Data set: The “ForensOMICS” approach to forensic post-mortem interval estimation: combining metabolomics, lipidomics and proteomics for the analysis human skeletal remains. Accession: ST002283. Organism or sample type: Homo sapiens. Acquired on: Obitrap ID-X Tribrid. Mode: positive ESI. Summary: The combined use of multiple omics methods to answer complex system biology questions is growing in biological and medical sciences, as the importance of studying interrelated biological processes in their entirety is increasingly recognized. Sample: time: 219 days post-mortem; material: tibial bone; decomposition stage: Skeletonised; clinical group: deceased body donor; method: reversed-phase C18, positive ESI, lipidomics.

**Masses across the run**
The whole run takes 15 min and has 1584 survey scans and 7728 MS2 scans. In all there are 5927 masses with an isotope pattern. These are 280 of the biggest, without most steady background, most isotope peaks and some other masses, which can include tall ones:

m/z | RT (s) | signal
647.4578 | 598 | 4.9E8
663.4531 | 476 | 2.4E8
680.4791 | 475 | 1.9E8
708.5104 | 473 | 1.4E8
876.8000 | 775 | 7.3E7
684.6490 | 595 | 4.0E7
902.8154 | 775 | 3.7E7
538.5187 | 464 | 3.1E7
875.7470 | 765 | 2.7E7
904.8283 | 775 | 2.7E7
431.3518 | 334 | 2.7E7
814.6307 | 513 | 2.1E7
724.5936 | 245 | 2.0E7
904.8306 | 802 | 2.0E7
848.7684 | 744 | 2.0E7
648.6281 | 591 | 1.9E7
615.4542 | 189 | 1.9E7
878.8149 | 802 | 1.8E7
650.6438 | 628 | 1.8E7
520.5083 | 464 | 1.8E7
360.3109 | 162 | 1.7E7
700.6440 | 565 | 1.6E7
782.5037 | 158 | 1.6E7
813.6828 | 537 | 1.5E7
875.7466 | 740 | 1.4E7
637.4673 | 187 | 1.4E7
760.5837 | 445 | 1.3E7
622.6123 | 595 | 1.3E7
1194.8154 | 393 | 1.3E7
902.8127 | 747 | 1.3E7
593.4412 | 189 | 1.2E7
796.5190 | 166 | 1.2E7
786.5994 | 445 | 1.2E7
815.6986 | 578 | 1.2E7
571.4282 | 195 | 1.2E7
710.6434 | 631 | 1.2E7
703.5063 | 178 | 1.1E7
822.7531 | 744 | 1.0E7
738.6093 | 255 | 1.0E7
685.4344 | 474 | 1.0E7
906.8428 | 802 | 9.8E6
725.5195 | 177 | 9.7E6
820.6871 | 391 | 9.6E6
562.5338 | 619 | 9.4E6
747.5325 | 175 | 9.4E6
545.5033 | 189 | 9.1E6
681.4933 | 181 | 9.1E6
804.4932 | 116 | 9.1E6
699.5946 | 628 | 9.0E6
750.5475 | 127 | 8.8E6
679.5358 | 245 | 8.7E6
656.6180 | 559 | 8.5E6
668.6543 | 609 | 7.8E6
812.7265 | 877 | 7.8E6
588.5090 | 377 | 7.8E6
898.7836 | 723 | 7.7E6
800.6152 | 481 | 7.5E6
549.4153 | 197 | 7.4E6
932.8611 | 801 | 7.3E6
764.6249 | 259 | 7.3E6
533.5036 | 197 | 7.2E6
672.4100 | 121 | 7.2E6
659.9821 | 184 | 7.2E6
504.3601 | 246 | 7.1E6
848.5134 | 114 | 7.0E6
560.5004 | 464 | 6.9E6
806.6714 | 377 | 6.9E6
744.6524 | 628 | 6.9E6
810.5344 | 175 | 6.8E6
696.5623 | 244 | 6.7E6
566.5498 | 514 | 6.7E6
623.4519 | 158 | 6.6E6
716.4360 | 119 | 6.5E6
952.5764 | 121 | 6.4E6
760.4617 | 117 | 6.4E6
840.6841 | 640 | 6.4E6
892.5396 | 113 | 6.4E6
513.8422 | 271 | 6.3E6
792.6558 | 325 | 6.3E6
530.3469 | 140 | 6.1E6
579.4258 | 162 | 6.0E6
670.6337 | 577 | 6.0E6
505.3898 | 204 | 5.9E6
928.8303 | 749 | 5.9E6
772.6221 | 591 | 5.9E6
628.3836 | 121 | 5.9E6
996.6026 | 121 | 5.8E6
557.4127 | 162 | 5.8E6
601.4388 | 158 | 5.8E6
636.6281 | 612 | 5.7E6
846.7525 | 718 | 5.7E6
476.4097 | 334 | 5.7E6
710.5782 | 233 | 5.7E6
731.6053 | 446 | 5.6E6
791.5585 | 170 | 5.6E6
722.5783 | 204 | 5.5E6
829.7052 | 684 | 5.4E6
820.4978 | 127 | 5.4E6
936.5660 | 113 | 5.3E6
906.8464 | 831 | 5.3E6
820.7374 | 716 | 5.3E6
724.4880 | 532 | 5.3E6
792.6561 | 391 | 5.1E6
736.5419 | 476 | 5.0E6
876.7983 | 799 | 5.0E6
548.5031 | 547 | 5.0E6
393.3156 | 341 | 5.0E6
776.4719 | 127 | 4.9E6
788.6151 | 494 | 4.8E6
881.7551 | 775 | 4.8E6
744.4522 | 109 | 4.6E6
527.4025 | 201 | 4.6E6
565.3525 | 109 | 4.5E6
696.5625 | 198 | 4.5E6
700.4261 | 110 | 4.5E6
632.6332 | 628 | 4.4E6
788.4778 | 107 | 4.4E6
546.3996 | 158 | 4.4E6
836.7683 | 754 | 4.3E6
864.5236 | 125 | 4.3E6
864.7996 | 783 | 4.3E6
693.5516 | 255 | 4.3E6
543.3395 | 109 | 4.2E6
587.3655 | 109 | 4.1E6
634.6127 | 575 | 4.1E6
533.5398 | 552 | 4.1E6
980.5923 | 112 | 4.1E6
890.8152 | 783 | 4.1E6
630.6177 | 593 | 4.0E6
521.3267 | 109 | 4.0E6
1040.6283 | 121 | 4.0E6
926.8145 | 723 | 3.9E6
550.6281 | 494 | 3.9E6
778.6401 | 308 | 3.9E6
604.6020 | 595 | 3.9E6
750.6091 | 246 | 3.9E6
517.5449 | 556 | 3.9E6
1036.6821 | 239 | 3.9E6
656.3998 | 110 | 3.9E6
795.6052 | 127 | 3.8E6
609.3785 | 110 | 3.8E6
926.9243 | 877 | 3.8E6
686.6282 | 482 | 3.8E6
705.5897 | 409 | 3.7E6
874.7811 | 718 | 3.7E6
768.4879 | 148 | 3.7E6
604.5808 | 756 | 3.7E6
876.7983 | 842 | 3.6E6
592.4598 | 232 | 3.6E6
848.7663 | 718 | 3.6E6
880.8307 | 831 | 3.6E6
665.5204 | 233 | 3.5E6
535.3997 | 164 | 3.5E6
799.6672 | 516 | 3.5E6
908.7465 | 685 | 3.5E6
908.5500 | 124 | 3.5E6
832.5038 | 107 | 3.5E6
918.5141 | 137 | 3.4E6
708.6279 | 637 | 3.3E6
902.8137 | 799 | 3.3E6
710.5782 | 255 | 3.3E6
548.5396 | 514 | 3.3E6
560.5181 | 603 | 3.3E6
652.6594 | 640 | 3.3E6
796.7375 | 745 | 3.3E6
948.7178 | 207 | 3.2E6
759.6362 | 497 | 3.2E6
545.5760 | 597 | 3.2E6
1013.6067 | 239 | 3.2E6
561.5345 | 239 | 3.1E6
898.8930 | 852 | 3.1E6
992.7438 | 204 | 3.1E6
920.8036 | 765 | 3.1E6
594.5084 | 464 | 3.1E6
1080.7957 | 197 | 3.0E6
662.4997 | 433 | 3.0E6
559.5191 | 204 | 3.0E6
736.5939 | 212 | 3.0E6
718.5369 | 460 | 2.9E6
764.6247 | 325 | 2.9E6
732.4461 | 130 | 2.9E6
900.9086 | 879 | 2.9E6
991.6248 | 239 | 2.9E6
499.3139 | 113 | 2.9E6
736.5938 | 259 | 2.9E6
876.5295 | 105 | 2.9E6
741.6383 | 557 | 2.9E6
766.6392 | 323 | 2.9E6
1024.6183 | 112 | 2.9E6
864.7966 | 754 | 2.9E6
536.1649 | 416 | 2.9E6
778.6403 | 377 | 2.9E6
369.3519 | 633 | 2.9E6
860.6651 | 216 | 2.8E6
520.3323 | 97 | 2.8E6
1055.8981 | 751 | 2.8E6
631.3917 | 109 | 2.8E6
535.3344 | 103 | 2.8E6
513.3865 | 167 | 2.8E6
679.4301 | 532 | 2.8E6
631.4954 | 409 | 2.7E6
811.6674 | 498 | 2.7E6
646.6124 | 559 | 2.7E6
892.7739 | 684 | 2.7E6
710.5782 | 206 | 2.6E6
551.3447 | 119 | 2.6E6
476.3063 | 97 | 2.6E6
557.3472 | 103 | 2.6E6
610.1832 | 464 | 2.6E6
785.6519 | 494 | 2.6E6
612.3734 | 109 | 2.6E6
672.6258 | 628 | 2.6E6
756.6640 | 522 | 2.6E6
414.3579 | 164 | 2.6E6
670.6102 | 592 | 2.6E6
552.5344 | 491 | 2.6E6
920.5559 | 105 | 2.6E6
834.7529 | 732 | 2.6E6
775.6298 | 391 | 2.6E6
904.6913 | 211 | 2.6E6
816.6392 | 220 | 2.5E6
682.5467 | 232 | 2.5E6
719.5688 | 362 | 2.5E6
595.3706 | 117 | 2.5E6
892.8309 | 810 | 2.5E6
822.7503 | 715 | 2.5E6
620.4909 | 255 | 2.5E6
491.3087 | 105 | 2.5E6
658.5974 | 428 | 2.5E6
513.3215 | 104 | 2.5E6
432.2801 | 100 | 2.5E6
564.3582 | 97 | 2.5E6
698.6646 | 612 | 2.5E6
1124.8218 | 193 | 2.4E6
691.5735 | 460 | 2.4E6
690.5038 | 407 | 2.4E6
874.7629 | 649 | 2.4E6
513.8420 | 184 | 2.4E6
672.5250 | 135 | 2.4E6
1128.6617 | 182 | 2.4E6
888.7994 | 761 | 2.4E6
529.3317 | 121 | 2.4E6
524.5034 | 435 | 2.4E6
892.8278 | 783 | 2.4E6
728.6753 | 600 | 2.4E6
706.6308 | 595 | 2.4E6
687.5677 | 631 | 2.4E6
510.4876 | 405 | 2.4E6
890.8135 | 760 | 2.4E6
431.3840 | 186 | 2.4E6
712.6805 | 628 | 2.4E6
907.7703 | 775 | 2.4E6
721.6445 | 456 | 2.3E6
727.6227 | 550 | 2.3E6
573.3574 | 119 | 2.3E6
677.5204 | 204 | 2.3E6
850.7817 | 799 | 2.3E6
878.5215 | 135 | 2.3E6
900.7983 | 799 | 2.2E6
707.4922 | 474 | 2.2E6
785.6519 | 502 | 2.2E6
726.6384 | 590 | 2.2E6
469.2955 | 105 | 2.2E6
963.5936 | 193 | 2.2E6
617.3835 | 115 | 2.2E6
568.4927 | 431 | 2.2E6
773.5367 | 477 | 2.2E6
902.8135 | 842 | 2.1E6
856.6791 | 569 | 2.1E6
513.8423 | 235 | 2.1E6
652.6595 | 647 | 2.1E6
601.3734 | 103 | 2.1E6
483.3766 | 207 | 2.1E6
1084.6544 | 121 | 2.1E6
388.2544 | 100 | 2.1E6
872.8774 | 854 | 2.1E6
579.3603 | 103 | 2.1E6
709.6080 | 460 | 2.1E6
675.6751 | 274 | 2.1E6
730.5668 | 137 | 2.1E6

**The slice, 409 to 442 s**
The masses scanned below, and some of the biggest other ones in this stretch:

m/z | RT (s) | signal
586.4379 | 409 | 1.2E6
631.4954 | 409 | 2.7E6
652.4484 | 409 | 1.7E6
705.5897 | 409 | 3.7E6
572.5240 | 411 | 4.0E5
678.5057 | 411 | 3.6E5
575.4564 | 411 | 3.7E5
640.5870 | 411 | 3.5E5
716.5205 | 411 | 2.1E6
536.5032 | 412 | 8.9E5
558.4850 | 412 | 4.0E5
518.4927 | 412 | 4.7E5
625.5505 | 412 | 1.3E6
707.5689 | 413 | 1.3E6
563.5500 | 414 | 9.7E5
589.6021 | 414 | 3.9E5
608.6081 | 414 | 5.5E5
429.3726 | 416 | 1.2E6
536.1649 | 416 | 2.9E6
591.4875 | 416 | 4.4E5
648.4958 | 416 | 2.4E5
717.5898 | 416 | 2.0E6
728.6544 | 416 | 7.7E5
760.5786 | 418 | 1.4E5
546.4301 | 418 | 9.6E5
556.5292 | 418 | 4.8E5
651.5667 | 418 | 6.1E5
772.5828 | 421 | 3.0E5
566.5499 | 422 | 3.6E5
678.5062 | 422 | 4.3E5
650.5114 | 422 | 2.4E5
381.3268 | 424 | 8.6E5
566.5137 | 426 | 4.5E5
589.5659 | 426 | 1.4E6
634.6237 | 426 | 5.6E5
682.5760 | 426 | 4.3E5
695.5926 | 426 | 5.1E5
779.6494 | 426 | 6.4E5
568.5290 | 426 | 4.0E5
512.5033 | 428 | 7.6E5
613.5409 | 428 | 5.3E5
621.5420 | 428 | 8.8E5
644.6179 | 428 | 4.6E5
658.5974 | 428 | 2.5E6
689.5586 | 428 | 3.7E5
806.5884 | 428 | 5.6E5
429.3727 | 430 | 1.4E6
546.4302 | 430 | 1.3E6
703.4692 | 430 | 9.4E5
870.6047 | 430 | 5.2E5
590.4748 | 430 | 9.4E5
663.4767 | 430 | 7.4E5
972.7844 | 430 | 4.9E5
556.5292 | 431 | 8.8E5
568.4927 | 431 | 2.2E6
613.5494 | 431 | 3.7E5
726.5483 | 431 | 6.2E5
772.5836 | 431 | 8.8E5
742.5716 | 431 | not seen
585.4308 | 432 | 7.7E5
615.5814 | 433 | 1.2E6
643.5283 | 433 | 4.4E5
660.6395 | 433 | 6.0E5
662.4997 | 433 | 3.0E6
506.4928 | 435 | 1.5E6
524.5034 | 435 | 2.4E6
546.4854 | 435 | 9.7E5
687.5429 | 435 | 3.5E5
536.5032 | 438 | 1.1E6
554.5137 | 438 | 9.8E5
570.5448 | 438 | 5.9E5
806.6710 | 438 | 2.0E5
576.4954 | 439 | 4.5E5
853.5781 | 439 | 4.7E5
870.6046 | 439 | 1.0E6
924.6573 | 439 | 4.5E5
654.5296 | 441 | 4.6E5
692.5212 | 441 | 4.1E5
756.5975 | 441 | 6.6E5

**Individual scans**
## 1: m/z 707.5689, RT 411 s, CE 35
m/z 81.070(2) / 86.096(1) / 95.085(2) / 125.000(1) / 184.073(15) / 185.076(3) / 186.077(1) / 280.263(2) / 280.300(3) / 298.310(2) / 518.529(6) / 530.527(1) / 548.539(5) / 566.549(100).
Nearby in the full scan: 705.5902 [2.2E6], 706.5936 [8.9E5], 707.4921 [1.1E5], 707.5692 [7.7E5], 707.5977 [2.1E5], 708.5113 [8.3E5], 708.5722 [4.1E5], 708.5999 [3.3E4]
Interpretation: Ion formula C38H80N2O7P+; adduct and structure open.
Assigned peaks:
- 566.549: C36H72NO3+
- 548.539: C36H70NO2+
- 518.529: C35H68NO+
- 184.073: C5H15NO4P+

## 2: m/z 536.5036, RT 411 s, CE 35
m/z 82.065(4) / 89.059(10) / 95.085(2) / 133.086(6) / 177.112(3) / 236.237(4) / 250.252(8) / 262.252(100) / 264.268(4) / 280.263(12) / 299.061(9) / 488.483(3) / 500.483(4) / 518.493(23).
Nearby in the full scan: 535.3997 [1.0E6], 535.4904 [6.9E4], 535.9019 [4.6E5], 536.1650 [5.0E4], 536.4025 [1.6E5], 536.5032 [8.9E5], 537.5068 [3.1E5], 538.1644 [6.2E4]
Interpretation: Ion formula C34H66NO3+; adduct and structure open. Class: Fatty Acyls.
Assigned peaks:
- 518.493: C34H64NO2+ loss of H2O
- 280.263: C18H34NO+
- 264.268: C18H34N+
- 262.252: C18H32N+
- 250.252: C17H32N+
- 236.237: C16H30N+
- 82.065: C5H8N+

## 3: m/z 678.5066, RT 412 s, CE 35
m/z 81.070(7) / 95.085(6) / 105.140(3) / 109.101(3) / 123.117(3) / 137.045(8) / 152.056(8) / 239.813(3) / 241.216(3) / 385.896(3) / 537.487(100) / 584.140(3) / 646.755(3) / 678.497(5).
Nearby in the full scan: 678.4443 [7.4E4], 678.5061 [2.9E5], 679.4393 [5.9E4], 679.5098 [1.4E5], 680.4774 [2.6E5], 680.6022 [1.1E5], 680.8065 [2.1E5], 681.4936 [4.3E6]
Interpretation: [M+H]+ of PE 31:0, C36H72NO8P (rule-based lipid annotation).
Assigned peaks:
- 678.497: C36H73NO8P+ (precursor)
- 537.487: C34H65O4+
- 95.085: C7H11+
- 81.070: C6H9+

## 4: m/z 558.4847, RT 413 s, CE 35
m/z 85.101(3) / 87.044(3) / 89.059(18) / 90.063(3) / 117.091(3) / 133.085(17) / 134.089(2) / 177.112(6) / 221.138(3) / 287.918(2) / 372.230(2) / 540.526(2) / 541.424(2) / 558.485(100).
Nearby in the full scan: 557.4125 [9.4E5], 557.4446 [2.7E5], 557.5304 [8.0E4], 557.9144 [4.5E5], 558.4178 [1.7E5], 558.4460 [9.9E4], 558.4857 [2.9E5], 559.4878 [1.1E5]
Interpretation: Appears at about the same time as scan 2, and the two masses fit one molecule, C34H65NO3, as [M+H]+ there and [M+Na]+ here. Probably Cer 34:2;O2, C34H65NO3, as [M+Na]+. Another ion of the same compound would help confirm this. The spectrum may be mixed.
Assigned peaks:
- 558.485: C34H65NNaO3+ (precursor)
- 117.091: C6H13O2+
- 87.044: C4H7O2+
- 85.101: C6H13+

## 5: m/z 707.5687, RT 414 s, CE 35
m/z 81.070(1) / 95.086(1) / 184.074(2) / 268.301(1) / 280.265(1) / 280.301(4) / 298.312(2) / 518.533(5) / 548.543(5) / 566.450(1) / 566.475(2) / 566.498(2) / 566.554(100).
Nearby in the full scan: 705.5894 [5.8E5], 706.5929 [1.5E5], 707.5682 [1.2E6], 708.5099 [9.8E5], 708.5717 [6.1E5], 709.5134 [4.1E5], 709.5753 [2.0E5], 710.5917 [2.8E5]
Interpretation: Likely formula C38H79N2O7P ([M+H]+, ion C38H80N2O7P+). Class: Organic phosphoric acids and derivatives.

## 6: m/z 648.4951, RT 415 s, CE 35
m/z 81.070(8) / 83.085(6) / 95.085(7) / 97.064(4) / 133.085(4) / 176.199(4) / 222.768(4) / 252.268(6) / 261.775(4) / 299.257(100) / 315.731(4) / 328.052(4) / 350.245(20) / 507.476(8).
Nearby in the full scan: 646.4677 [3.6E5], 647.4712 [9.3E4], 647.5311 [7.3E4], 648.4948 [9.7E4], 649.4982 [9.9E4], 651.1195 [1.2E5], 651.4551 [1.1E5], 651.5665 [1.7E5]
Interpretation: Small ions: 95.085 C7H11+, 83.085 C6H11+, 81.070 C6H9+. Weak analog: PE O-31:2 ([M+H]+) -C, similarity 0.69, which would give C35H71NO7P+.

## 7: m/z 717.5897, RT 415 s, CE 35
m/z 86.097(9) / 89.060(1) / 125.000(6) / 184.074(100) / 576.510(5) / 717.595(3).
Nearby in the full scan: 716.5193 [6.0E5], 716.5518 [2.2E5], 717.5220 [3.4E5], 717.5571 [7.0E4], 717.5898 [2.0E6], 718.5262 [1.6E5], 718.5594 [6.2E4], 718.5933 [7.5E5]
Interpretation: sphingomyelin; SM 35:1;O2; C40H81N2O6P; [M+H]+.
Assigned peaks:
- 717.595: C40H82N2O6P+ (precursor)
- 576.510: C33H71NO4P+
- 125.000: C2H6O4P+
- 86.097: C5H12N+

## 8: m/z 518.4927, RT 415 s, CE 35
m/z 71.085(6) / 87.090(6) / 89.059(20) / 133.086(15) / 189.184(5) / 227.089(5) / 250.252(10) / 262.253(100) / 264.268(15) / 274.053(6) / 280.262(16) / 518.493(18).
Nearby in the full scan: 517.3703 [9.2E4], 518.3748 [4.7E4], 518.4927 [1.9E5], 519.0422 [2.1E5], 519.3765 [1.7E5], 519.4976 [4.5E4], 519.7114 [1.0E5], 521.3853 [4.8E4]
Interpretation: Appears at about the same time as scan 2, and together they fit one molecule, C34H65NO3, as [M+H]+ there and [M+H-H2O]+ here. That would make the ion C34H64NO2+.
Assigned peaks:
- 518.493: C34H64NO2+ (precursor)
- 280.262: C18H34NO+
- 264.268: C18H34N+
- 262.253: C18H32N+
- 250.252: C17H32N+
- 189.184: C11H25O2+
- 71.085: C5H11+

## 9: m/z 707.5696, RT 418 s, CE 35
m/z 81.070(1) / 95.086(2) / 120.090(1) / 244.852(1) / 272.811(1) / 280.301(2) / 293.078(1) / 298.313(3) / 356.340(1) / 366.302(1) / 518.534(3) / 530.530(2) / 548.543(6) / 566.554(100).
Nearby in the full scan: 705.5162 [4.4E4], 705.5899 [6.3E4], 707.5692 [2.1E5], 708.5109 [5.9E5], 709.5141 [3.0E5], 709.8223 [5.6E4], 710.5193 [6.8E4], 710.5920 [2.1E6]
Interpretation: Likely formula C38H79N2O7P ([M+H]+, ion C38H80N2O7P+). Class: Organic phosphoric acids and derivatives.

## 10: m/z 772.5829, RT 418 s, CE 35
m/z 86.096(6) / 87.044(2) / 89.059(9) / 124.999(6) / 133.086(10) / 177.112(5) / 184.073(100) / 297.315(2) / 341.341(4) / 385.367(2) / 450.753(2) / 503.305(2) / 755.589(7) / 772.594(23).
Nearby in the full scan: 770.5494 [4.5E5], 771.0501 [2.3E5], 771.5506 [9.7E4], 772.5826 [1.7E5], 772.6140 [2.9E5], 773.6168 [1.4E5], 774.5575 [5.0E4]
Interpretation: Tentative composition C43H83NO8P+.
Assigned peaks:
- 184.073: C5H15NO4P+
- 124.999: C2H6O4P+
- 86.096: C5H12N+

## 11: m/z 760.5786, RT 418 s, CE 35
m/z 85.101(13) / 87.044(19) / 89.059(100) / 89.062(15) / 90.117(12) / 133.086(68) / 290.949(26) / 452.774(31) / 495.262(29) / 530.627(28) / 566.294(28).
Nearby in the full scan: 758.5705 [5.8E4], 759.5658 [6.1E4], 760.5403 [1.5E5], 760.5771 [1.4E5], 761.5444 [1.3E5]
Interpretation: Small ions: 89.059 C4H9O2+, 87.044 C4H7O2+, 85.101 C6H13+. Possible markers: 89.059 (polyethylene glycol unit). The spectrum may be mixed.

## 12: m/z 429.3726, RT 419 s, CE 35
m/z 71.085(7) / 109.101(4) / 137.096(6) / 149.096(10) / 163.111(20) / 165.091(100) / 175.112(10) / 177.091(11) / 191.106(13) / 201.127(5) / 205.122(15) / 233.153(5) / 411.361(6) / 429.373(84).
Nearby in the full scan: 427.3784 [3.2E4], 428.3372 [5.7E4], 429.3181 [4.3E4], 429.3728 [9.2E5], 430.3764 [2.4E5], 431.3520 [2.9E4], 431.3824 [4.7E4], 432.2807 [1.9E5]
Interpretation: Ion formula C29H49O2+; adduct and structure open.
Assigned peaks:
- 429.373: C29H49O2+ (precursor)
- 411.361: C29H47O+ loss of H2O
- 233.153: C15H21O2+
- 205.122: C13H17O2+
- 201.127: C14H17O+
- 191.106: C12H15O2+
- 177.091: C11H13O2+
- 175.112: C12H15O+
- 165.091: C10H13O2+
- 163.111: C11H15O+
- 149.096: C10H13O+
- 137.096: C9H13O+
- 109.101: C8H13+
- 71.085: C5H11+

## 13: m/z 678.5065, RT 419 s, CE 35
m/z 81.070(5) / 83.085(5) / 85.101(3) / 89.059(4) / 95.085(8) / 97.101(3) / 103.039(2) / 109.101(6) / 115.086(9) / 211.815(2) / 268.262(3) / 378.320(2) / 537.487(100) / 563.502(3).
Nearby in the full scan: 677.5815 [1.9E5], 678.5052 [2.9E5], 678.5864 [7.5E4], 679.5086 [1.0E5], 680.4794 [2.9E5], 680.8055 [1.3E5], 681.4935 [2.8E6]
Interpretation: [M+H]+ of PE 31:0, C36H72NO8P (rule-based lipid annotation).
Assigned peaks:
- 537.487: C34H65O4+
- 109.101: C8H13+
- 95.085: C7H11+
- 83.085: C6H11+
- 81.070: C6H9+

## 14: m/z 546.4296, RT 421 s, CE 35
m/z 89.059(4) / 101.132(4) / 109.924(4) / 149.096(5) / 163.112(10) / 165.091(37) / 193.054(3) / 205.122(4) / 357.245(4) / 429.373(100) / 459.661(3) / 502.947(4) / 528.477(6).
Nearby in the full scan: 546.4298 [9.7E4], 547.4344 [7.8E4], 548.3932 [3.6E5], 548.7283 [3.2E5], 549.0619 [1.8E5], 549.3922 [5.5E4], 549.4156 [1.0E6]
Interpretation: Tentative composition C37H56NO2+.
Assigned peaks:
- 429.373: C29H49O2+
- 205.122: C13H17O2+
- 165.091: C10H13O2+
- 163.112: C11H15O+
- 149.096: C10H13O+

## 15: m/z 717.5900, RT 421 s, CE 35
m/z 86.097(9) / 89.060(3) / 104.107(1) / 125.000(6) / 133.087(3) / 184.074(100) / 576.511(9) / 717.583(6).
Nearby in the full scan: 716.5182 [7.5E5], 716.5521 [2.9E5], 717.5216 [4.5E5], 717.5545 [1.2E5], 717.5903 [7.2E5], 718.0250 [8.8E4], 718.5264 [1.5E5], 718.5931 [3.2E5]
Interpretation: Fragments are those of a sphingomyelin. Mass fits SM 35:1;O2, C40H81N2O6P, as [M+H]+.
Assigned peaks:
- 717.583: C40H82N2O6P+ (precursor)
- 576.511: C33H71NO4P+
- 125.000: C2H6O4P+
- 86.097: C5H12N+

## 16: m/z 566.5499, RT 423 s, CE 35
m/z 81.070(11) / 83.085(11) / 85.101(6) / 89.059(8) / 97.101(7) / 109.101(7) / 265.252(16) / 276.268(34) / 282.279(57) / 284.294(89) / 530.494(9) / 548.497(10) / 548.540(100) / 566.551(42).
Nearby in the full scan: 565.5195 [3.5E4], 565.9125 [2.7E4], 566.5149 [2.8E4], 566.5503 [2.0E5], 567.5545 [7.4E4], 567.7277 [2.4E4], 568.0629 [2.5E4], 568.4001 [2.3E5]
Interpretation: Likely formula C36H71NO3 ([M+H]+, ion C36H72NO3+).
Assigned peaks:
- 566.551: C36H72NO3+ (precursor)
- 548.540: C36H70NO2+ loss of H2O
- 284.294: C18H38NO+
- 282.279: C18H36NO+
- 276.268: C19H34N+
- 265.252: C18H33O+
- 109.101: C8H13+
- 97.101: C7H13+
- 85.101: C6H13+
- 83.085: C6H11+
- 81.070: C6H9+

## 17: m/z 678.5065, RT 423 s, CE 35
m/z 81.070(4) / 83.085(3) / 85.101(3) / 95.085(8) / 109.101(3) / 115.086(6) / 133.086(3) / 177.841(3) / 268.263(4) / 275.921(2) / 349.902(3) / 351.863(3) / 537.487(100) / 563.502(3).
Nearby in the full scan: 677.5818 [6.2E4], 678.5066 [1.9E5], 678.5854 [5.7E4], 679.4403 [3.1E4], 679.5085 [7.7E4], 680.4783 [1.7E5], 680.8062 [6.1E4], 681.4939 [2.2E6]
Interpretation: PE 31:0, C36H72NO8P, [M+H]+; phosphatidylethanolamine by its class-specific fragments.
Assigned peaks:
- 537.487: C34H65O4+
- 95.085: C7H11+
- 81.070: C6H9+

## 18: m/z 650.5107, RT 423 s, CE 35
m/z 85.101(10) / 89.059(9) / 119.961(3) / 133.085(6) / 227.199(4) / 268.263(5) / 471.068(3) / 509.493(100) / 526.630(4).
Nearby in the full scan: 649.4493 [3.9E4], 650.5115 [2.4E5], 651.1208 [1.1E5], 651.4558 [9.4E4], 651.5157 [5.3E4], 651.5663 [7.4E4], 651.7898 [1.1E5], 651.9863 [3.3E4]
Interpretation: Ion formula C35H73NO7P+; adduct and structure open. Class: Glycerophospholipids.
Assigned peaks:
- 509.493: C33H65O3+
- 268.263: C17H34NO+
- 85.101: C6H13+

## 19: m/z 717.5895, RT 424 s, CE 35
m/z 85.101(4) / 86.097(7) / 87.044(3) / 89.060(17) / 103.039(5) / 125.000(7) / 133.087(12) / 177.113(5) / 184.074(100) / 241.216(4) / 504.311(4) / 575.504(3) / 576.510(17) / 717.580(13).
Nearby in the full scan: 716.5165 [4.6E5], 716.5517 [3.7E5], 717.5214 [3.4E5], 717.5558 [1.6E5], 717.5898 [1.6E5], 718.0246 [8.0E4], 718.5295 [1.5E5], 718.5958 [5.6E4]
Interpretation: Likely formula C40H81N2O6P ([M+H]+, ion C40H82N2O6P+). Class: Sphingolipids.
Assigned peaks:
- 717.580: C40H82N2O6P+ (precursor)
- 576.510: C33H71NO4P+
- 125.000: C2H6O4P+
- 103.039: C4H7O3+
- 86.097: C5H12N+
- 85.101: C6H13+

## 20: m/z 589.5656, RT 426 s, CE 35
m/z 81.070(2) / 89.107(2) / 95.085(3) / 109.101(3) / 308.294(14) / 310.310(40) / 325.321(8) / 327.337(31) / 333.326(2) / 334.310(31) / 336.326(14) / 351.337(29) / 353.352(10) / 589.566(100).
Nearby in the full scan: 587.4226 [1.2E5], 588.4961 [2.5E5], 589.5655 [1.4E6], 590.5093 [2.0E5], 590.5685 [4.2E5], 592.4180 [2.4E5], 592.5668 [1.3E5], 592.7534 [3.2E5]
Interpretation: Likely formula C38H72N2O2 ([M+H]+, ion C38H73N2O2+). Class: Fatty Acyls.
Possible structures for C38H72N2O2 [M+H]+ (probability):
- 0.19 CCCCCC=CCC=CCCCCCCCC(=O)NCCCCNC(=O)CCCCCCCCCCCCCCC (in silico)
- 0.81 not listed
Assigned peaks:
- 589.566: C38H73N2O2+ (precursor)
- 353.352: C22H45N2O+
- 351.337: C22H43N2O+
- 336.326: C22H42NO+
- 334.310: C22H40NO+
- 333.326: C22H41N2+
- 327.337: C20H43N2O+
- 325.321: C20H41N2O+
- 310.310: C20H40NO+
- 308.294: C20H38NO+
- 109.101: C8H13+
- 95.085: C7H11+
- 89.107: C4H13N2+
- 81.070: C6H9+

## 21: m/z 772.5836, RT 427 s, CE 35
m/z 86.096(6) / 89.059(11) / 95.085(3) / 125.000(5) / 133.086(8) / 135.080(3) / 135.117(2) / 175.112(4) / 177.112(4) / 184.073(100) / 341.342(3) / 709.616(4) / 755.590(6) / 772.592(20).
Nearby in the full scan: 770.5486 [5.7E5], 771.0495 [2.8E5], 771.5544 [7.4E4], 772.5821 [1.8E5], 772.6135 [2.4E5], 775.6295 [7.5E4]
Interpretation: Tentative composition C43H83NO8P+.
Assigned peaks:
- 184.073: C5H15NO4P+
- 125.000: C2H6O4P+
- 86.096: C5H12N+

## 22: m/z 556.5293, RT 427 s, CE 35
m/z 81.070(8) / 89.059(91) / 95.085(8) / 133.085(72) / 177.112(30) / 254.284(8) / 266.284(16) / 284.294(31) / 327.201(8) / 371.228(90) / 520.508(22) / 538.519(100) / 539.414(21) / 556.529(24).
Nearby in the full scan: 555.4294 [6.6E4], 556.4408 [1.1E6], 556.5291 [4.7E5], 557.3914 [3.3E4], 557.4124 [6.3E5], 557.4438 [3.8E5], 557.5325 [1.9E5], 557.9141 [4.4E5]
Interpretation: Likely formula C34H69NO4 ([M+H]+, ion C34H70NO4+).
Assigned peaks:
- 556.529: C34H70NO4+ (precursor)
- 538.519: C34H68NO3+ loss of H2O
- 520.508: C34H66NO2+ loss of 2 H2O
- 284.294: C18H38NO+
- 266.284: C18H36N+
- 254.284: C17H36N+
- 95.085: C7H11+
- 81.070: C6H9+

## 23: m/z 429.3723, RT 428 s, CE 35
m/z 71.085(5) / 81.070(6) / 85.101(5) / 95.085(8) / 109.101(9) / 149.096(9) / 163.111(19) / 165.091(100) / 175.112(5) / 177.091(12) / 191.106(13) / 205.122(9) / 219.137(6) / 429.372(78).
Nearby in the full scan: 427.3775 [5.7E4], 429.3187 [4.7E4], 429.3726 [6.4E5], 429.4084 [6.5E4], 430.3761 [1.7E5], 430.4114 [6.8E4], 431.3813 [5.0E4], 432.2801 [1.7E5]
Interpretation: Ion formula C29H49O2+; adduct and structure open.
Assigned peaks:
- 429.372: C29H49O2+ (precursor)
- 219.137: C14H19O2+
- 205.122: C13H17O2+
- 191.106: C12H15O2+
- 177.091: C11H13O2+
- 175.112: C12H15O+
- 165.091: C10H13O2+
- 163.111: C11H15O+
- 149.096: C10H13O+
- 109.101: C8H13+
- 95.085: C7H11+
- 85.101: C6H13+
- 81.070: C6H9+
- 71.085: C5H11+

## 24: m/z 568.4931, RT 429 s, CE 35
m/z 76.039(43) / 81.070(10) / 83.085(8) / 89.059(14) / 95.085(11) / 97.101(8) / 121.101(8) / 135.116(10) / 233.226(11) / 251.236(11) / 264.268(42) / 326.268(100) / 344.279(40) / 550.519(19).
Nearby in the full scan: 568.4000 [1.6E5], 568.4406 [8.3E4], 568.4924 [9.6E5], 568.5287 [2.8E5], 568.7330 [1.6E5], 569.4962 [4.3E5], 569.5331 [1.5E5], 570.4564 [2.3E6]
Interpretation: Ion formula C34H66NO5+; adduct and structure open. Class: Carboxylic acids and derivatives.
Assigned peaks:
- 344.279: C19H38NO4+
- 326.268: C19H36NO3+
- 264.268: C18H34N+
- 251.236: C17H31O+
- 233.226: C17H29+
- 135.116: C10H15+
- 121.101: C9H13+
- 97.101: C7H13+
- 95.085: C7H11+
- 83.085: C6H11+
- 81.070: C6H9+
- 76.039: C2H6NO2+

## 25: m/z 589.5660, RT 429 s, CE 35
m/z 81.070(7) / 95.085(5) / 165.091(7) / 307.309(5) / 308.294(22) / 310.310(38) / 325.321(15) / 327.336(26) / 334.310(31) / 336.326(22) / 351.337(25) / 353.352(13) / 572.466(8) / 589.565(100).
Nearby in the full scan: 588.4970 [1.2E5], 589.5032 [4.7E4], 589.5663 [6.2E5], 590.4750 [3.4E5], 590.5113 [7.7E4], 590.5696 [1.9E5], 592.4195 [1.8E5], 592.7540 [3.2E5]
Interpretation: Ion formula C38H73N2O2+; adduct and structure open. Class: Fatty Acyls.
Assigned peaks:
- 589.565: C38H73N2O2+ (precursor)
- 353.352: C22H45N2O+
- 351.337: C22H43N2O+
- 336.326: C22H42NO+
- 334.310: C22H40NO+
- 327.336: C20H43N2O+
- 325.321: C20H41N2O+
- 310.310: C20H40NO+
- 308.294: C20H38NO+
- 307.309: C20H39N2+
- 165.091: C10H13O2+
- 95.085: C7H11+
- 81.070: C6H9+

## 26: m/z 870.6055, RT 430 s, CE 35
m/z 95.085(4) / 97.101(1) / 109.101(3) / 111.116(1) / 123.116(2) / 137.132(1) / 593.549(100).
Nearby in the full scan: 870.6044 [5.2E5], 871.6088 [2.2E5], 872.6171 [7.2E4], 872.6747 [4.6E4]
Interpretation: PI 35:0, C44H85O13P, [M+NH4]+; phosphatidylinositol by its class-specific fragments.
Assigned peaks:
- 593.549: C38H73O4+
- 95.085: C7H11+

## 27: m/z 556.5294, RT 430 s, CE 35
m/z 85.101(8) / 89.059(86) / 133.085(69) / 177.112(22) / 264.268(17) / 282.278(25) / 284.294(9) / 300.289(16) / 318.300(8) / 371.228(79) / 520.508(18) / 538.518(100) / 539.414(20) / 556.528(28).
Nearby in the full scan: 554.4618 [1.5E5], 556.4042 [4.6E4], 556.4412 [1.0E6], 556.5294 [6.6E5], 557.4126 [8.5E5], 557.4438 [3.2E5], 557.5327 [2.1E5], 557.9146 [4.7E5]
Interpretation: Likely formula C34H69NO4 ([M+H]+, ion C34H70NO4+).
Assigned peaks:
- 556.528: C34H70NO4+ (precursor)
- 538.518: C34H68NO3+ loss of H2O
- 520.508: C34H66NO2+ loss of 2 H2O
- 318.300: C18H40NO3+
- 300.289: C18H38NO2+
- 284.294: C18H38NO+
- 282.278: C18H36NO+
- 264.268: C18H34N+
- 85.101: C6H13+

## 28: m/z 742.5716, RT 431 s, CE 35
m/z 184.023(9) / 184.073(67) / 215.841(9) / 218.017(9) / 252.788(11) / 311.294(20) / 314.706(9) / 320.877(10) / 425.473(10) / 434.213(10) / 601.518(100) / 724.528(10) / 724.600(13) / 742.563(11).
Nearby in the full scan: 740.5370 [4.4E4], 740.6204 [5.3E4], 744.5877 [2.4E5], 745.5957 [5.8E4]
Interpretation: [M+H]+ of PC O-34:3, C42H80NO7P (rule-based lipid annotation).
Assigned peaks:
- 601.518: C39H69O4+
- 311.294: C20H39O2+
- 184.073: C5H15NO4P+

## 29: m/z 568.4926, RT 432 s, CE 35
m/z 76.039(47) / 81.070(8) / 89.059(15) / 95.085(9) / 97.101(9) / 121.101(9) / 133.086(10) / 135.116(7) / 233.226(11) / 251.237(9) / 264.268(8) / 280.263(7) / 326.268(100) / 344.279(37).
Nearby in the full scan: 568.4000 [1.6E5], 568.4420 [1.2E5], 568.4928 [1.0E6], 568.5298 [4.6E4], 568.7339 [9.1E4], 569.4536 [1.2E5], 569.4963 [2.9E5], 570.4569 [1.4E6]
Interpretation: Likely formula C34H65NO5 ([M+H]+, ion C34H66NO5+).
Possible structures for C34H65NO5 [M+H]+ (probability):
- 0.48 CC(C)CCCCCCCCCCCC(=O)OC(CCCCCCCCCCCC(C)C)CC(=O)NCC(=O)O
- 0.52 not listed
Assigned peaks:
- 344.279: C19H38NO4+
- 326.268: C19H36NO3+
- 280.263: C18H34NO+
- 264.268: C18H34N+
- 251.237: C17H31O+
- 233.226: C17H29+
- 135.116: C10H15+
- 121.101: C9H13+
- 97.101: C7H13+
- 95.085: C7H11+
- 81.070: C6H9+
- 76.039: C2H6NO2+

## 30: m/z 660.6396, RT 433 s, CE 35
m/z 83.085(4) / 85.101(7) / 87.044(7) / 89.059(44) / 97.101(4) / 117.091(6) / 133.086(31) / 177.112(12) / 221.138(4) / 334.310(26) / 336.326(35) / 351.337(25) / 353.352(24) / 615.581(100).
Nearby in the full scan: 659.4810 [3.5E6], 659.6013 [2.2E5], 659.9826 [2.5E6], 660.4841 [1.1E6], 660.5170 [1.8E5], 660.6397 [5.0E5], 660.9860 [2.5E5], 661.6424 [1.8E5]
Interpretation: Mass differences fit C2H7N to 615.581. Small ions: 117.091 C6H13O2+, 89.059 C4H9O2+, 87.044 C4H7O2+, 85.101 C6H13+. Possible markers: 89.059 (polyethylene glycol unit). The spectrum may be mixed.

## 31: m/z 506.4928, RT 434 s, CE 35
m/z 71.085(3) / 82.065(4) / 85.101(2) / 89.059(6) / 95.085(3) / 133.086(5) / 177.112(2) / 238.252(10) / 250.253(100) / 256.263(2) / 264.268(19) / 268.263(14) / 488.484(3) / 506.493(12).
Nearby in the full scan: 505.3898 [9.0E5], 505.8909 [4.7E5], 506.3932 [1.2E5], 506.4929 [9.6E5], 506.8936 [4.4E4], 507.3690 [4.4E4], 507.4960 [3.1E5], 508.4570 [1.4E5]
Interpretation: Ion formula C33H64NO2+; adduct and structure open. Class: Sphingolipids.
Assigned peaks:
- 506.493: C33H64NO2+ (precursor)
- 268.263: C17H34NO+
- 264.268: C18H34N+
- 250.253: C17H32N+
- 238.252: C16H32N+

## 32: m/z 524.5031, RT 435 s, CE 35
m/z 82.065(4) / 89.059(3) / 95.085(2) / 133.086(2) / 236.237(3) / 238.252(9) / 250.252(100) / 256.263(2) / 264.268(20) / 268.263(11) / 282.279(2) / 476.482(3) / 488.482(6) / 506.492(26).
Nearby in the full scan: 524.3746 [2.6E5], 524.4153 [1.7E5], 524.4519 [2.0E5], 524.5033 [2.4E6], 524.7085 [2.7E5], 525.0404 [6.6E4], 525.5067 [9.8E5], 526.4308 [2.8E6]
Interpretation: Likely formula C33H65NO3 ([M+H]+, ion C33H66NO3+).
Assigned peaks:
- 506.492: C33H64NO2+ loss of H2O
- 488.482: C33H62NO+ loss of 2 H2O
- 268.263: C17H34NO+
- 264.268: C18H34N+
- 250.252: C17H32N+
- 238.252: C16H32N+

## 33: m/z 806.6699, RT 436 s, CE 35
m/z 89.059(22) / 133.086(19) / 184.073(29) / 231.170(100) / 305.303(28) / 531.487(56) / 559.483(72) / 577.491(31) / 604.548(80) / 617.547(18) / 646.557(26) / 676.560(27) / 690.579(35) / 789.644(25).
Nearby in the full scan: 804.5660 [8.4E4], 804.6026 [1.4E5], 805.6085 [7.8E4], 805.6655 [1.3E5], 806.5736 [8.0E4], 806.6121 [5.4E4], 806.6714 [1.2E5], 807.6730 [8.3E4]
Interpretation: Small ions: 89.059 C4H9O2+. Possible markers: 89.059 (polyethylene glycol unit). The spectrum may be mixed.

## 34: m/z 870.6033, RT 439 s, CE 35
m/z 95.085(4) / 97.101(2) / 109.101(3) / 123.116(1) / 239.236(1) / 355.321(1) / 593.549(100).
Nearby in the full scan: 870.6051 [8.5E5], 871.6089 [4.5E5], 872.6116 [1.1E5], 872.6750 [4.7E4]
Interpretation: PI 35:0, C44H85O13P, [M+NH4]+; phosphatidylinositol by its class-specific fragments.
Assigned peaks:
- 593.549: C38H73O4+

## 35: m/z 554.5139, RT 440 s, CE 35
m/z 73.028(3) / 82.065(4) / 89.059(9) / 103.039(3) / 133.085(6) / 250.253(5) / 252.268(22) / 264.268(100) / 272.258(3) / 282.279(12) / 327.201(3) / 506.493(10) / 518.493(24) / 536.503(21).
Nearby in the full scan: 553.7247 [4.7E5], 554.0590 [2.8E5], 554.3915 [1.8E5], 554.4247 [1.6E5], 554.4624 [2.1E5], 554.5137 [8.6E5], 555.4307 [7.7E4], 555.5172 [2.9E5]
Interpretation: Likely formula C34H67NO4 ([M+H]+, ion C34H68NO4+).
Assigned peaks:
- 536.503: C34H66NO3+ loss of H2O
- 518.493: C34H64NO2+ loss of 2 H2O
- 506.493: C33H64NO2+ loss of CH4O2
- 282.279: C18H36NO+
- 264.268: C18H34N+
- 252.268: C17H34N+
- 250.253: C17H32N+

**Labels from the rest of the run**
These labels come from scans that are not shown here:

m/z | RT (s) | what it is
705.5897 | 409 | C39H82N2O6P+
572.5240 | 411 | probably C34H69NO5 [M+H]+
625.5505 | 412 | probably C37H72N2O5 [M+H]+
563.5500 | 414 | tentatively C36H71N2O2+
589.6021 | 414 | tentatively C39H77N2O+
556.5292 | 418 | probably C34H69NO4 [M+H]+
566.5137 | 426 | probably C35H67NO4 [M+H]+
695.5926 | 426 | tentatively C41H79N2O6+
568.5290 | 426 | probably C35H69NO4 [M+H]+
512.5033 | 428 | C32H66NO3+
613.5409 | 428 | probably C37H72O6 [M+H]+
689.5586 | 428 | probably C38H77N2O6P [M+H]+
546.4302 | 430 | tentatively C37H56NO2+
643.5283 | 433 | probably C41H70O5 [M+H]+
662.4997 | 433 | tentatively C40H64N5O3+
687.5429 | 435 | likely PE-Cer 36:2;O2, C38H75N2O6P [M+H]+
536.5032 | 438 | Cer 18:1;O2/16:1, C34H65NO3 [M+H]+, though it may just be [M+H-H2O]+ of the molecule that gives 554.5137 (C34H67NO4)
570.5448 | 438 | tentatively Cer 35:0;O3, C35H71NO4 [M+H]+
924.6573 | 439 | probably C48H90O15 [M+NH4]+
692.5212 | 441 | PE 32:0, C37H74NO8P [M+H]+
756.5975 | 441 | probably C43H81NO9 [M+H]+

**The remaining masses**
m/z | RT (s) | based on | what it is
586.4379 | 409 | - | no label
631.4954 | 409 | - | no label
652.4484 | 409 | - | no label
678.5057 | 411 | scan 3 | PE 31:0, C36H72NO8P [M+H]+
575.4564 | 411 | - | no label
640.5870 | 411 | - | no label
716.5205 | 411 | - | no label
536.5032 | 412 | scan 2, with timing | probably [M+H]+ of the molecule that gives 558.4850 (likely Cer 34:2;O2)
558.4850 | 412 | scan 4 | likely Cer 34:2;O2, C34H65NO3 [M+Na]+ (the spectrum may be mixed)
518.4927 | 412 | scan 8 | probably C34H65NO3 [M+H-H2O]+
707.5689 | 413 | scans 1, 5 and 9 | probably C38H79N2O7P [M+H]+
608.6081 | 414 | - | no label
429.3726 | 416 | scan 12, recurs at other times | C29H49O2+ (perhaps background, or a peak's tail)
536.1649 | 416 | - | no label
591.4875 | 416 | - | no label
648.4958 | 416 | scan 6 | no label
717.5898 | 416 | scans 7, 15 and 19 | SM 35:1;O2, C40H81N2O6P [M+H]+
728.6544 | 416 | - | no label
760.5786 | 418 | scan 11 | no label
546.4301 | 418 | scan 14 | tentatively C37H56NO2+
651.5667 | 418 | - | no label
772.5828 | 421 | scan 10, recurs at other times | tentatively C43H83NO8P+ (perhaps background, or a peak's tail)
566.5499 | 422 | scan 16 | probably C36H71NO3 [M+H]+
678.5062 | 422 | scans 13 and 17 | PE 31:0, C36H72NO8P [M+H]+
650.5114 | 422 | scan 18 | C35H73NO7P+
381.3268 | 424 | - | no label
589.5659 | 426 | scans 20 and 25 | probably C38H72N2O2 [M+H]+
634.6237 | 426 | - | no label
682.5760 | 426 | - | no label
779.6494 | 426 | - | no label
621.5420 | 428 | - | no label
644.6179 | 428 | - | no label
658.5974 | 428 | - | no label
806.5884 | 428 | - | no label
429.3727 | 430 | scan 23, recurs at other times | C29H49O2+ (perhaps background, or a peak's tail)
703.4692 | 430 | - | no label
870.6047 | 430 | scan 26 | PI 35:0, C44H85O13P [M+NH4]+
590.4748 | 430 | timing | probably [M+Na]+ of the molecule that gives 568.4927 (C34H65NO5)
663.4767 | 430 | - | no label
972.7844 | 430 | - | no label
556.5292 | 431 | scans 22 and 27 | probably C34H69NO4 [M+H]+
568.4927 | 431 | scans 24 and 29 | probably C34H65NO5 [M+H]+
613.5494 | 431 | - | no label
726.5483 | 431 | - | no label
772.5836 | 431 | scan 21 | tentatively C43H83NO8P+
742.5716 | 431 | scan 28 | PC O-34:3, C42H80NO7P [M+H]+ (not in the survey scan, so doubtful)
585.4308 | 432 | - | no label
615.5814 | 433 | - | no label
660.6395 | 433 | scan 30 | no label
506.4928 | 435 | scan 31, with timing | probably [M+H-H2O]+ of the molecule that gives 524.5034 (C33H65NO3)
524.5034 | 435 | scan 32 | probably C33H65NO3 [M+H]+
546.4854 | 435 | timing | probably [M+Na]+ of the molecule that gives 524.5034 (C33H65NO3)
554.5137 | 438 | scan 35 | probably C34H67NO4 [M+H]+
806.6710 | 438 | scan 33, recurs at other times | no label (perhaps background, or a peak's tail)
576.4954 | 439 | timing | probably [M+Na]+ of the molecule that gives 554.5137 (C34H67NO4)
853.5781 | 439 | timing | probably [M+H]+ of the molecule that gives 870.6046 (PI 35:0)
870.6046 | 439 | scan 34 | PI 35:0, C44H85O13P [M+NH4]+
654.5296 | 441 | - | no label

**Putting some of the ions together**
- At 412 s, 2 masses probably come from one molecule, likely Cer 34:2;O2 (C34H65NO3): 558.4850 [M+Na]+ and 536.5032 [M+H]+.
- At 431 s, 2 masses probably come from one molecule, C34H65NO5: 568.4927 [M+H]+ and 590.4748 [M+Na]+.
- At 435 s, 3 masses probably come from one molecule, C33H65NO3: 524.5034 [M+H]+, 546.4854 [M+Na]+ and 506.4928 [M+H-H2O]+.
- At 438 s, 2 masses probably come from one molecule, C34H67NO4: 554.5137 [M+H]+ and 576.4954 [M+Na]+.
- At 439 s, 2 masses probably come from one molecule, PI 35:0 (C44H85O13P): 870.6046 [M+NH4]+ and 853.5781 [M+H]+.